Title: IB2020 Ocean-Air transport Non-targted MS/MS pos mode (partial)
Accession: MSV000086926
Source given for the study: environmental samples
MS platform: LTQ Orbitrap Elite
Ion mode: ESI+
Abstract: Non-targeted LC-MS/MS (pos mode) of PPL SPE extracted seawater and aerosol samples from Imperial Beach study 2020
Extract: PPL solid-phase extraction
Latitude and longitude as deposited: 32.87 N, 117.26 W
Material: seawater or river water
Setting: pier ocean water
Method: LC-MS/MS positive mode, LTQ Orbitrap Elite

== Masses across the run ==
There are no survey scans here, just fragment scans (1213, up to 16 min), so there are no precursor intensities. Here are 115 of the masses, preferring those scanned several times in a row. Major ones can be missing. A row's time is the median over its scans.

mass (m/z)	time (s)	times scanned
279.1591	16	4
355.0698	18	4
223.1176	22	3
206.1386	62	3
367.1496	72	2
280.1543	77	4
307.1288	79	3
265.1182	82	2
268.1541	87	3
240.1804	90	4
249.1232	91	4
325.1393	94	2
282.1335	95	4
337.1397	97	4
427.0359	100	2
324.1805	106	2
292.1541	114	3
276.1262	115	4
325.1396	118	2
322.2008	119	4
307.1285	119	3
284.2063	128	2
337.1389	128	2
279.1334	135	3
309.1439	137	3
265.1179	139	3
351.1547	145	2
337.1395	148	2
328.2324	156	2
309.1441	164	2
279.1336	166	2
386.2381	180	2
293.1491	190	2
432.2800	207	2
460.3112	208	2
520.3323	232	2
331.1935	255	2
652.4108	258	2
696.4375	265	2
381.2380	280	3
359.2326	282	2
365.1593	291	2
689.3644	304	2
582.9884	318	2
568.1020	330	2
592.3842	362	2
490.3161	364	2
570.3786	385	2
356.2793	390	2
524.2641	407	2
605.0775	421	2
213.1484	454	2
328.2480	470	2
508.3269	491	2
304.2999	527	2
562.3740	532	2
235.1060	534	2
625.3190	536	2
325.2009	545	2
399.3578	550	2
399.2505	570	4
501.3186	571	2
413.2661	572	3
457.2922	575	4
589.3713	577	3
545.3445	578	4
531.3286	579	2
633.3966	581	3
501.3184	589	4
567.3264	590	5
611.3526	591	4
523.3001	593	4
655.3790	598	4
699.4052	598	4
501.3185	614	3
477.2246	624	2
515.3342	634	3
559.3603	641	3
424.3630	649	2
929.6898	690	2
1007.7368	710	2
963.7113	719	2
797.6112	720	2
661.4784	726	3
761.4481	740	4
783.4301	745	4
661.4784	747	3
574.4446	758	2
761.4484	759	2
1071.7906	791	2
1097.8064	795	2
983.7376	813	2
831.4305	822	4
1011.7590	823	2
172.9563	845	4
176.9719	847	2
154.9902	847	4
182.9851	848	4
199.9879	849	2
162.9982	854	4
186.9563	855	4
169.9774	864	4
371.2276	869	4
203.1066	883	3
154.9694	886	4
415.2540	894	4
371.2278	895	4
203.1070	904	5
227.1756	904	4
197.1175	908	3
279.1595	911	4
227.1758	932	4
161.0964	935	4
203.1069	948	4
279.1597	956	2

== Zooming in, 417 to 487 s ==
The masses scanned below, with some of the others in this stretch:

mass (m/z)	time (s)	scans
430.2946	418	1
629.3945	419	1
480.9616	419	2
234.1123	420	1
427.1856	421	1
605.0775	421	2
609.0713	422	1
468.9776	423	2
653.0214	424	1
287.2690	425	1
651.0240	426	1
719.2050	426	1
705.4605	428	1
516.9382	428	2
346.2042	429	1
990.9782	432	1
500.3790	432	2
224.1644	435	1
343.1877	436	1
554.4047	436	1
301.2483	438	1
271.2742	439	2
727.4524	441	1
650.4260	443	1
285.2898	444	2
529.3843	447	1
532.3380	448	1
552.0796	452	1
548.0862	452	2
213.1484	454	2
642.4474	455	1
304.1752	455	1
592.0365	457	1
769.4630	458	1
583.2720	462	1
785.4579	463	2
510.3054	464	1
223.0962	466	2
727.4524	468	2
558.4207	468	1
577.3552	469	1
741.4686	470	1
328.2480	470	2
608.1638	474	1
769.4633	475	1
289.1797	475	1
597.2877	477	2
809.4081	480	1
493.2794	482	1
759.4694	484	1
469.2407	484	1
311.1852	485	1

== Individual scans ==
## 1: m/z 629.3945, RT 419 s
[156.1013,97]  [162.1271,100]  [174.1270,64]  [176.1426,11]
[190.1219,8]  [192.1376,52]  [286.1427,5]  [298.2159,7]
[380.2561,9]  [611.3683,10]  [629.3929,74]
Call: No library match. Formula candidates: C39H53N2O5+, score 0.47. Fragments with one fitting formula: 174.1270 C12H16N+, 162.1271 C11H16N+, 156.1013 C8H14NO2+.

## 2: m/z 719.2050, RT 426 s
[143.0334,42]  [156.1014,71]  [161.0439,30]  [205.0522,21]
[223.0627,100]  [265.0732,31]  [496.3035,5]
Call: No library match. No formula scored well. Fragments with one fitting formula: 161.0439 C6H9O5+, 156.1014 C8H14NO2+, 143.0334 C6H7O4+.

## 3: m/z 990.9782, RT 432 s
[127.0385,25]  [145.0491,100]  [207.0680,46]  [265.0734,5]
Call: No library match. No formula scored well. Fragments with one fitting formula: 145.0491 C6H9O4+, 127.0385 C6H7O3+.

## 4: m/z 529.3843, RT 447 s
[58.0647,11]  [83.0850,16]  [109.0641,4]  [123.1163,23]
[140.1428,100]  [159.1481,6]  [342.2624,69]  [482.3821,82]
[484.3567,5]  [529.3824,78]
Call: Tentative composition C28H53N2O7+. (p = 0.58).
Fragment ions: 58.0647 = C3H8N+; 83.0850 = C6H11+; 109.0641 = C7H9O+; 123.1163 = C9H15+; 140.1428 = C9H18N+; 159.1481 = C8H19N2O+; 342.2624 = C19H36NO4+; 529.3824 = precursor

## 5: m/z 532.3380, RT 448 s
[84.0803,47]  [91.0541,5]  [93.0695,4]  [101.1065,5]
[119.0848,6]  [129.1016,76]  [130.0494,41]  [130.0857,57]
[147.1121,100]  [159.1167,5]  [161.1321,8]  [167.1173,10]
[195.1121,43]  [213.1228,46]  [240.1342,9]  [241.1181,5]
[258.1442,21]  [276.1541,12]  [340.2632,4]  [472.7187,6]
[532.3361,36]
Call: Tentative composition C29H46N3O6+. (p = 0.65).
Fragment ions: 84.0803 = C5H10N+; 91.0541 = C7H7+; 93.0695 = C7H9+; 101.1065 = C5H13N2+; 119.0848 = C9H11+; 129.1016 = C6H13N2O+; 130.0494 = C5H8NO3+; 130.0857 = C6H12NO2+; 147.1121 = C6H15N2O2+; 159.1167 = C12H15+; 161.1321 = C12H17+; 167.1173 = C9H15N2O+; 195.1121 = C10H15N2O2+; 213.1228 = C10H17N2O3+; 241.1181 = C11H17N2O4+; 258.1442 = C11H20N3O4+; 276.1541 = C11H22N3O5+; 532.3361 = precursor

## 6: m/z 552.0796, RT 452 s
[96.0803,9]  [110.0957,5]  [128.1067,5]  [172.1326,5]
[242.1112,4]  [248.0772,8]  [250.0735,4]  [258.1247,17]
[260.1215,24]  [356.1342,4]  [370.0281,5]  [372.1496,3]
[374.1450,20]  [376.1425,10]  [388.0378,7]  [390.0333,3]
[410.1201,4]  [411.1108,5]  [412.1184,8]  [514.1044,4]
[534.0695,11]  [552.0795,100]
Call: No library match. No formula scored well. Fragments with one fitting formula: 172.1326 C9H18NO2+, 128.1067 C7H14NO+, 110.0957 C7H12N+, 96.0803 C6H10N+.

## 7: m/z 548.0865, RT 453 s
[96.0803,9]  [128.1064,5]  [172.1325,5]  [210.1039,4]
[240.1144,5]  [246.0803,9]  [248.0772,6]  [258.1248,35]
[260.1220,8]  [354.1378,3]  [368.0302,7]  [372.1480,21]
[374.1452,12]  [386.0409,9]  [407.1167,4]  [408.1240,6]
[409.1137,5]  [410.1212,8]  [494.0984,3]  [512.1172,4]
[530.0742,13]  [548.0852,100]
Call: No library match. No formula scored well. Precursor loses H2O to 530.0742. Fragments with one fitting formula: 172.1325 C9H18NO2+, 128.1064 C7H14NO+, 96.0803 C6H10N+.

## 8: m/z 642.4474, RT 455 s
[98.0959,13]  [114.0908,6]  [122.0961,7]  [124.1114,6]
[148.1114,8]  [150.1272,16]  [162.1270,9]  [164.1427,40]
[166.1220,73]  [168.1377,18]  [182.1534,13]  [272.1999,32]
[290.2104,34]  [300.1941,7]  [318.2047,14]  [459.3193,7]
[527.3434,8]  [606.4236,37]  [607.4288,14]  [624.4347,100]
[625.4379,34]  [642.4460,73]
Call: Likely formula C37H59N3O6 ([M+H]+, ion C37H60N3O6+). (p = 0.70).
Fragment ions: 98.0959 = C6H12N+; 114.0908 = C6H12NO+; 122.0961 = C8H12N+; 124.1114 = C8H14N+; 148.1114 = C10H14N+; 150.1272 = C10H16N+; 162.1270 = C11H16N+; 164.1427 = C11H18N+; 166.1220 = C10H16NO+; 168.1377 = C10H18NO+; 182.1534 = C11H20NO+; 272.1999 = C18H26NO+; 290.2104 = C18H28NO2+; 300.1941 = C19H26NO2+; 318.2047 = C19H28NO3+; 459.3193 = C27H43N2O4+; 606.4236 = C37H56N3O4+ (2 H2O lost); 624.4347 = C37H58N3O5+ (H2O lost); 642.4460 = precursor

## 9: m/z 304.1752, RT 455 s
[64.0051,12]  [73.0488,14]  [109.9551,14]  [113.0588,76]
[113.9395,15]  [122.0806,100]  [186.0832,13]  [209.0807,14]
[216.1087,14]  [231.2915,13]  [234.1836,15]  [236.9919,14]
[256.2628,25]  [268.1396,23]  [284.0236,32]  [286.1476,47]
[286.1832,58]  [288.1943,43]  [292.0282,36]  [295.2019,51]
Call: Composition C14H26NO6+; not identified further. A better scan would help confirm this.

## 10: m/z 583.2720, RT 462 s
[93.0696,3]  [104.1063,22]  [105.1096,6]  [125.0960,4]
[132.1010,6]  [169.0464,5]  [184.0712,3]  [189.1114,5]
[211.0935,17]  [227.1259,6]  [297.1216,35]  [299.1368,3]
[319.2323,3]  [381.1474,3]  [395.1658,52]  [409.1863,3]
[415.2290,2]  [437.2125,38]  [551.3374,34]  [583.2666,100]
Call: Tentative composition C27H44NaO12+. (p = 0.51).
Fragment ions: 93.0696 = C7H9+; 125.0960 = C8H13O+; 169.0464 = C6H10NaO4+; 189.1114 = C9H17O4+; 211.0935 = C9H16NaO4+; 227.1259 = C12H19O4+; 395.1658 = C18H28NaO8+; 415.2290 = C19H36NaO8+; 437.2125 = C21H34NaO8+; 583.2666 = precursor

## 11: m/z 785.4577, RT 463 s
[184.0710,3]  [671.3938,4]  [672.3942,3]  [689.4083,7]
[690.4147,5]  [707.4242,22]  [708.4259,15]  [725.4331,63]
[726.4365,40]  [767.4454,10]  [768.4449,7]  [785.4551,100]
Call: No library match. No formula scored well. Precursor loses H2O to 767.4454, C2H4O2 to 725.4331.

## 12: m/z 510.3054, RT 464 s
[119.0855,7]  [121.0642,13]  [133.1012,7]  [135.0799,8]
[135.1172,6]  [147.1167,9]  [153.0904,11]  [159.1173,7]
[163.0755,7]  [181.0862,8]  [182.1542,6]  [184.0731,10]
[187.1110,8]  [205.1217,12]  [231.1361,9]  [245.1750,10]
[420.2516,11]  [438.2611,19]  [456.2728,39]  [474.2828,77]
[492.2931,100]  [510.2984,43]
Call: Likely formula C27H43NO8 ([M+H]+, ion C27H44NO8+). (p = 0.75).
Fragment ions: 119.0855 = C9H11+; 121.0642 = C8H9O+; 133.1012 = C10H13+; 135.0799 = C9H11O+; 147.1167 = C11H15+; 153.0904 = C9H13O2+; 163.0755 = C10H11O2+; 187.1110 = C13H15O+; 205.1217 = C13H17O2+; 231.1361 = C15H19O2+; 420.2516 = C27H34NO3+; 438.2611 = C27H36NO4+; 456.2728 = C27H38NO5+ (3 H2O lost); 474.2828 = C27H40NO6+ (2 H2O lost); 492.2931 = C27H42NO7+ (H2O lost); 510.2984 = precursor
Candidates for C27H43NO8 [M+H]+, with the chance of each: Veracevine, CC1CCC2N(C1)CC1C3(O)CC45OC6(O)C(O)CCC4(C)C6CCC5C3(O)CC(O)C1(O)C2(C)O (0.21); CC1CCC2N(C1)CC1C(C(O)C(O)C3(O)C1CC14OC5(O)C(O)CCC1(C)C5CC(O)C34)C2(C)O (0.09); CC1CCC2N(C1)CC1C(C(O)C(O)C3(O)C1CCC14OC5(O)C(O)CCC1C5CC(O)C43)C2(C)O (0.03); other (0.67)

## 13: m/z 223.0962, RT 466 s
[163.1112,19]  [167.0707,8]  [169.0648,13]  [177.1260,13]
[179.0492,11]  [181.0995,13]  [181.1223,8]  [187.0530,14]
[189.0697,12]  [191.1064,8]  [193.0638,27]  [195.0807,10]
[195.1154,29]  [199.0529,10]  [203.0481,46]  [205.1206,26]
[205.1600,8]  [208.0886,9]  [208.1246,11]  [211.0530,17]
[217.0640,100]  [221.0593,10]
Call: Composition C12H15O4+; not identified further. A better scan would help confirm this.

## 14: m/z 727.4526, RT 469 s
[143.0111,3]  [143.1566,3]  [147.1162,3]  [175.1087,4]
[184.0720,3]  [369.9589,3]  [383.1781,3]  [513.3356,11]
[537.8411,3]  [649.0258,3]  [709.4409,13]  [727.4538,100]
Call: Tentative composition C41H63N2O9+. A better scan would help confirm this.

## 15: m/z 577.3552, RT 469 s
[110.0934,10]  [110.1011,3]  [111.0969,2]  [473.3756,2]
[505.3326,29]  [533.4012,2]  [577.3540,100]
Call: Likely formula C27H54O11 ([M+Na]+, ion C27H54NaO11+). (p = 0.89). Likely class: Organooxygen compounds. This ion alone may not settle the call.
Fragment ions: 505.3326 = C24H50NaO9+ (C3H4O2 lost); 577.3540 = precursor

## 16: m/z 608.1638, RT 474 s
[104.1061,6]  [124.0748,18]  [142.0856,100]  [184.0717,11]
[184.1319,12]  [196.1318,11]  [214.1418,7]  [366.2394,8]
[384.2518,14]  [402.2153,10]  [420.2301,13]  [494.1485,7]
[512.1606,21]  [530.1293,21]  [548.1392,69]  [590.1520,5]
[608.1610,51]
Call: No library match. No formula scored well. Precursor loses C2H4O2 to 548.1392. Fragments with one fitting formula: 142.0856 C7H12NO2+, 124.0748 C7H10NO+, 104.1061 C5H14NO+.

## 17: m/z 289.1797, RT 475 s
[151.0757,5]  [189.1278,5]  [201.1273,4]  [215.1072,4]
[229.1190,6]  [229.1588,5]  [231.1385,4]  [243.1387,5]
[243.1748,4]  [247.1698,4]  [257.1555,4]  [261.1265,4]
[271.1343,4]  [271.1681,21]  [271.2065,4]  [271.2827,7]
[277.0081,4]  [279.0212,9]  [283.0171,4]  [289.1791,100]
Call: Composition C18H25O3+; not identified further.

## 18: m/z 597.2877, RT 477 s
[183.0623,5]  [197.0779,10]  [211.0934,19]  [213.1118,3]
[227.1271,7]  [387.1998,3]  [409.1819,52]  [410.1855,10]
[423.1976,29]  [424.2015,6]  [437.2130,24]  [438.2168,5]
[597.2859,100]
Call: Tentative composition C28H46NaO12+.
Fragment ions: 183.0623 = C7H12NaO4+; 197.0779 = C8H14NaO4+; 211.0934 = C9H16NaO4+; 213.1118 = C11H17O4+; 227.1271 = C12H19O4+; 387.1998 = C19H31O8+; 409.1819 = C19H30NaO8+; 423.1976 = C20H32NaO8+; 437.2130 = C21H34NaO8+; 597.2859 = precursor

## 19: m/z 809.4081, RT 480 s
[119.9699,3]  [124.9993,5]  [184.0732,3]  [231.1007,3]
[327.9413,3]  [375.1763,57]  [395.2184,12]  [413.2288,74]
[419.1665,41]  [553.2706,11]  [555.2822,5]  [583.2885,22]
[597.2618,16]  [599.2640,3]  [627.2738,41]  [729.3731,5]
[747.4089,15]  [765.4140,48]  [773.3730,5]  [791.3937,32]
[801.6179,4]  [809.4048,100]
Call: Tentative composition C43H62NaO13+. (p = 0.51).
Fragment ions: 231.1007 = C14H15O3+; 375.1763 = C19H28NaO6+; 395.2184 = C23H32NaO4+; 413.2288 = C23H34NaO5+; 419.1665 = C20H28NaO8+; 583.2885 = C33H43O9+; 627.2738 = C32H44NaO11+; 765.4140 = C42H62NaO11+ (CO2 lost); 791.3937 = C43H60NaO12+ (H2O lost); 809.4048 = precursor

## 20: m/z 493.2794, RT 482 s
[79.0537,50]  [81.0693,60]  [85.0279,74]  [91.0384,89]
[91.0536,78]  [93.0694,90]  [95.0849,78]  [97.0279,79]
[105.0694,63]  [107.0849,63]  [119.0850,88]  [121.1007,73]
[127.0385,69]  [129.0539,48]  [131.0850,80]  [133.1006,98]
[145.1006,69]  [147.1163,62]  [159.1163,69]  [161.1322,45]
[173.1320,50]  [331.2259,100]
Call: Composition C27H41O8+; not identified further. A better scan would help confirm this. (p = 0.95).
Fragment ions: 79.0537 = C6H7+; 81.0693 = C6H9+; 85.0279 = C4H5O2+; 91.0384 = C3H7O3+; 91.0536 = C7H7+; 93.0694 = C7H9+; 95.0849 = C7H11+; 97.0279 = C5H5O2+; 105.0694 = C8H9+; 107.0849 = C8H11+; 119.0850 = C9H11+; 121.1007 = C9H13+; 127.0385 = C6H7O3+; 129.0539 = C6H9O3+; 131.0850 = C10H11+; 133.1006 = C10H13+; 145.1006 = C11H13+; 147.1163 = C11H15+; 159.1163 = C12H15+; 161.1322 = C12H17+; 173.1320 = C13H17+; 331.2259 = C21H31O3+

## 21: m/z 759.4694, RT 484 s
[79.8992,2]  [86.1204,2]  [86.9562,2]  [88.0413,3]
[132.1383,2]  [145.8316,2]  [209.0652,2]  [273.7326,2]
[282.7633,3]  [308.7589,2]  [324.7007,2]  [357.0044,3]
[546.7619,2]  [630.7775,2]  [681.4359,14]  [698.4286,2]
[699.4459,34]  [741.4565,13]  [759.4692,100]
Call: Tentative composition C42H65N2O10+. The selected precursor is its M+2 isotope peak.

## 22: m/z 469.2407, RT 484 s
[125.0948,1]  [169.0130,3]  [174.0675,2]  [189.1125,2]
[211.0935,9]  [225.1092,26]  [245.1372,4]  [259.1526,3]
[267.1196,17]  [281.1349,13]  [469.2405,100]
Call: Tentative composition C22H38NaO9+.
Fragment ions: 125.0948 = C8H13O+; 169.0130 = C7H5O5+; 211.0935 = C9H16NaO4+; 225.1092 = C10H18NaO4+; 245.1372 = C12H21O5+; 259.1526 = C13H23O5+; 267.1196 = C12H20NaO5+; 281.1349 = C13H22NaO5+; 469.2405 = precursor

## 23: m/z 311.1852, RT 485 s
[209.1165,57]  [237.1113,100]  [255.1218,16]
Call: Likely formula C17H26O5 ([M+H]+, ion C17H27O5+). (p = 0.83).
Fragment ions: 209.1165 = C12H17O3+; 237.1113 = C13H17O4+ (C4H10O lost); 255.1218 = C13H19O5+ (C4H8 lost)

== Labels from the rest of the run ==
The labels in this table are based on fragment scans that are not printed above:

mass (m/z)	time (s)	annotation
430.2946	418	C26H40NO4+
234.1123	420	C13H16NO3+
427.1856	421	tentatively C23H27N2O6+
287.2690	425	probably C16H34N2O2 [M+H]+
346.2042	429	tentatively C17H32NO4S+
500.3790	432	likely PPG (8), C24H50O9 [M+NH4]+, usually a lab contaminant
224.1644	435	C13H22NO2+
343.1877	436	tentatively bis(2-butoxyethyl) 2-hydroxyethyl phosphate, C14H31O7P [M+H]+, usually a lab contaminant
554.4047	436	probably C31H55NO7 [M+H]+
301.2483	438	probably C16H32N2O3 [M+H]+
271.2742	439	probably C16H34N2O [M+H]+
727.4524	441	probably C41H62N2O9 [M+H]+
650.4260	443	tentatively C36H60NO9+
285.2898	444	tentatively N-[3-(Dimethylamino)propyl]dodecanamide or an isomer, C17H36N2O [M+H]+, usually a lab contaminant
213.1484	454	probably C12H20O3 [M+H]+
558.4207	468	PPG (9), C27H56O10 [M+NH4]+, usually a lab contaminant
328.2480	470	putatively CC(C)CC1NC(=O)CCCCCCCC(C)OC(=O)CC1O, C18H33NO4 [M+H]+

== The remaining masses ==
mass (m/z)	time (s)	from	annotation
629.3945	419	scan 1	unassigned
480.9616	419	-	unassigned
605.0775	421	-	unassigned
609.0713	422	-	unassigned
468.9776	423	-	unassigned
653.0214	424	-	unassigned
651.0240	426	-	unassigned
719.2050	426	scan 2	unassigned
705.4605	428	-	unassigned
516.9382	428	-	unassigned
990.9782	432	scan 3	unassigned
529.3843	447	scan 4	tentatively C28H53N2O7+
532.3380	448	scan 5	tentatively C29H46N3O6+
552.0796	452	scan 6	unassigned
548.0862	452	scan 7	unassigned
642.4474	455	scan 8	probably C37H59N3O6 [M+H]+
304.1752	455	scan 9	probably C14H26NO6+
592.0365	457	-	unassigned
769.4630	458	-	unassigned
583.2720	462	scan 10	tentatively C27H44NaO12+
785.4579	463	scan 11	unassigned
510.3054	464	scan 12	probably C27H43NO8 [M+H]+
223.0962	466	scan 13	probably C12H15O4+
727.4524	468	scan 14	tentatively C41H63N2O9+
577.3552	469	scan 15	probably C27H54O11 [M+Na]+
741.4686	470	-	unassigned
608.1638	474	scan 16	unassigned
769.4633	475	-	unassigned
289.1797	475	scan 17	probably C18H25O3+
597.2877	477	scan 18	tentatively C28H46NaO12+
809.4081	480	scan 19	tentatively C43H62NaO13+
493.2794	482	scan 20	probably C27H41O8+
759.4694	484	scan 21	perhaps an isotope peak of C42H65N2O10+
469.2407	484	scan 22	tentatively C22H38NaO9+
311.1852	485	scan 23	probably C17H26O5 [M+H]+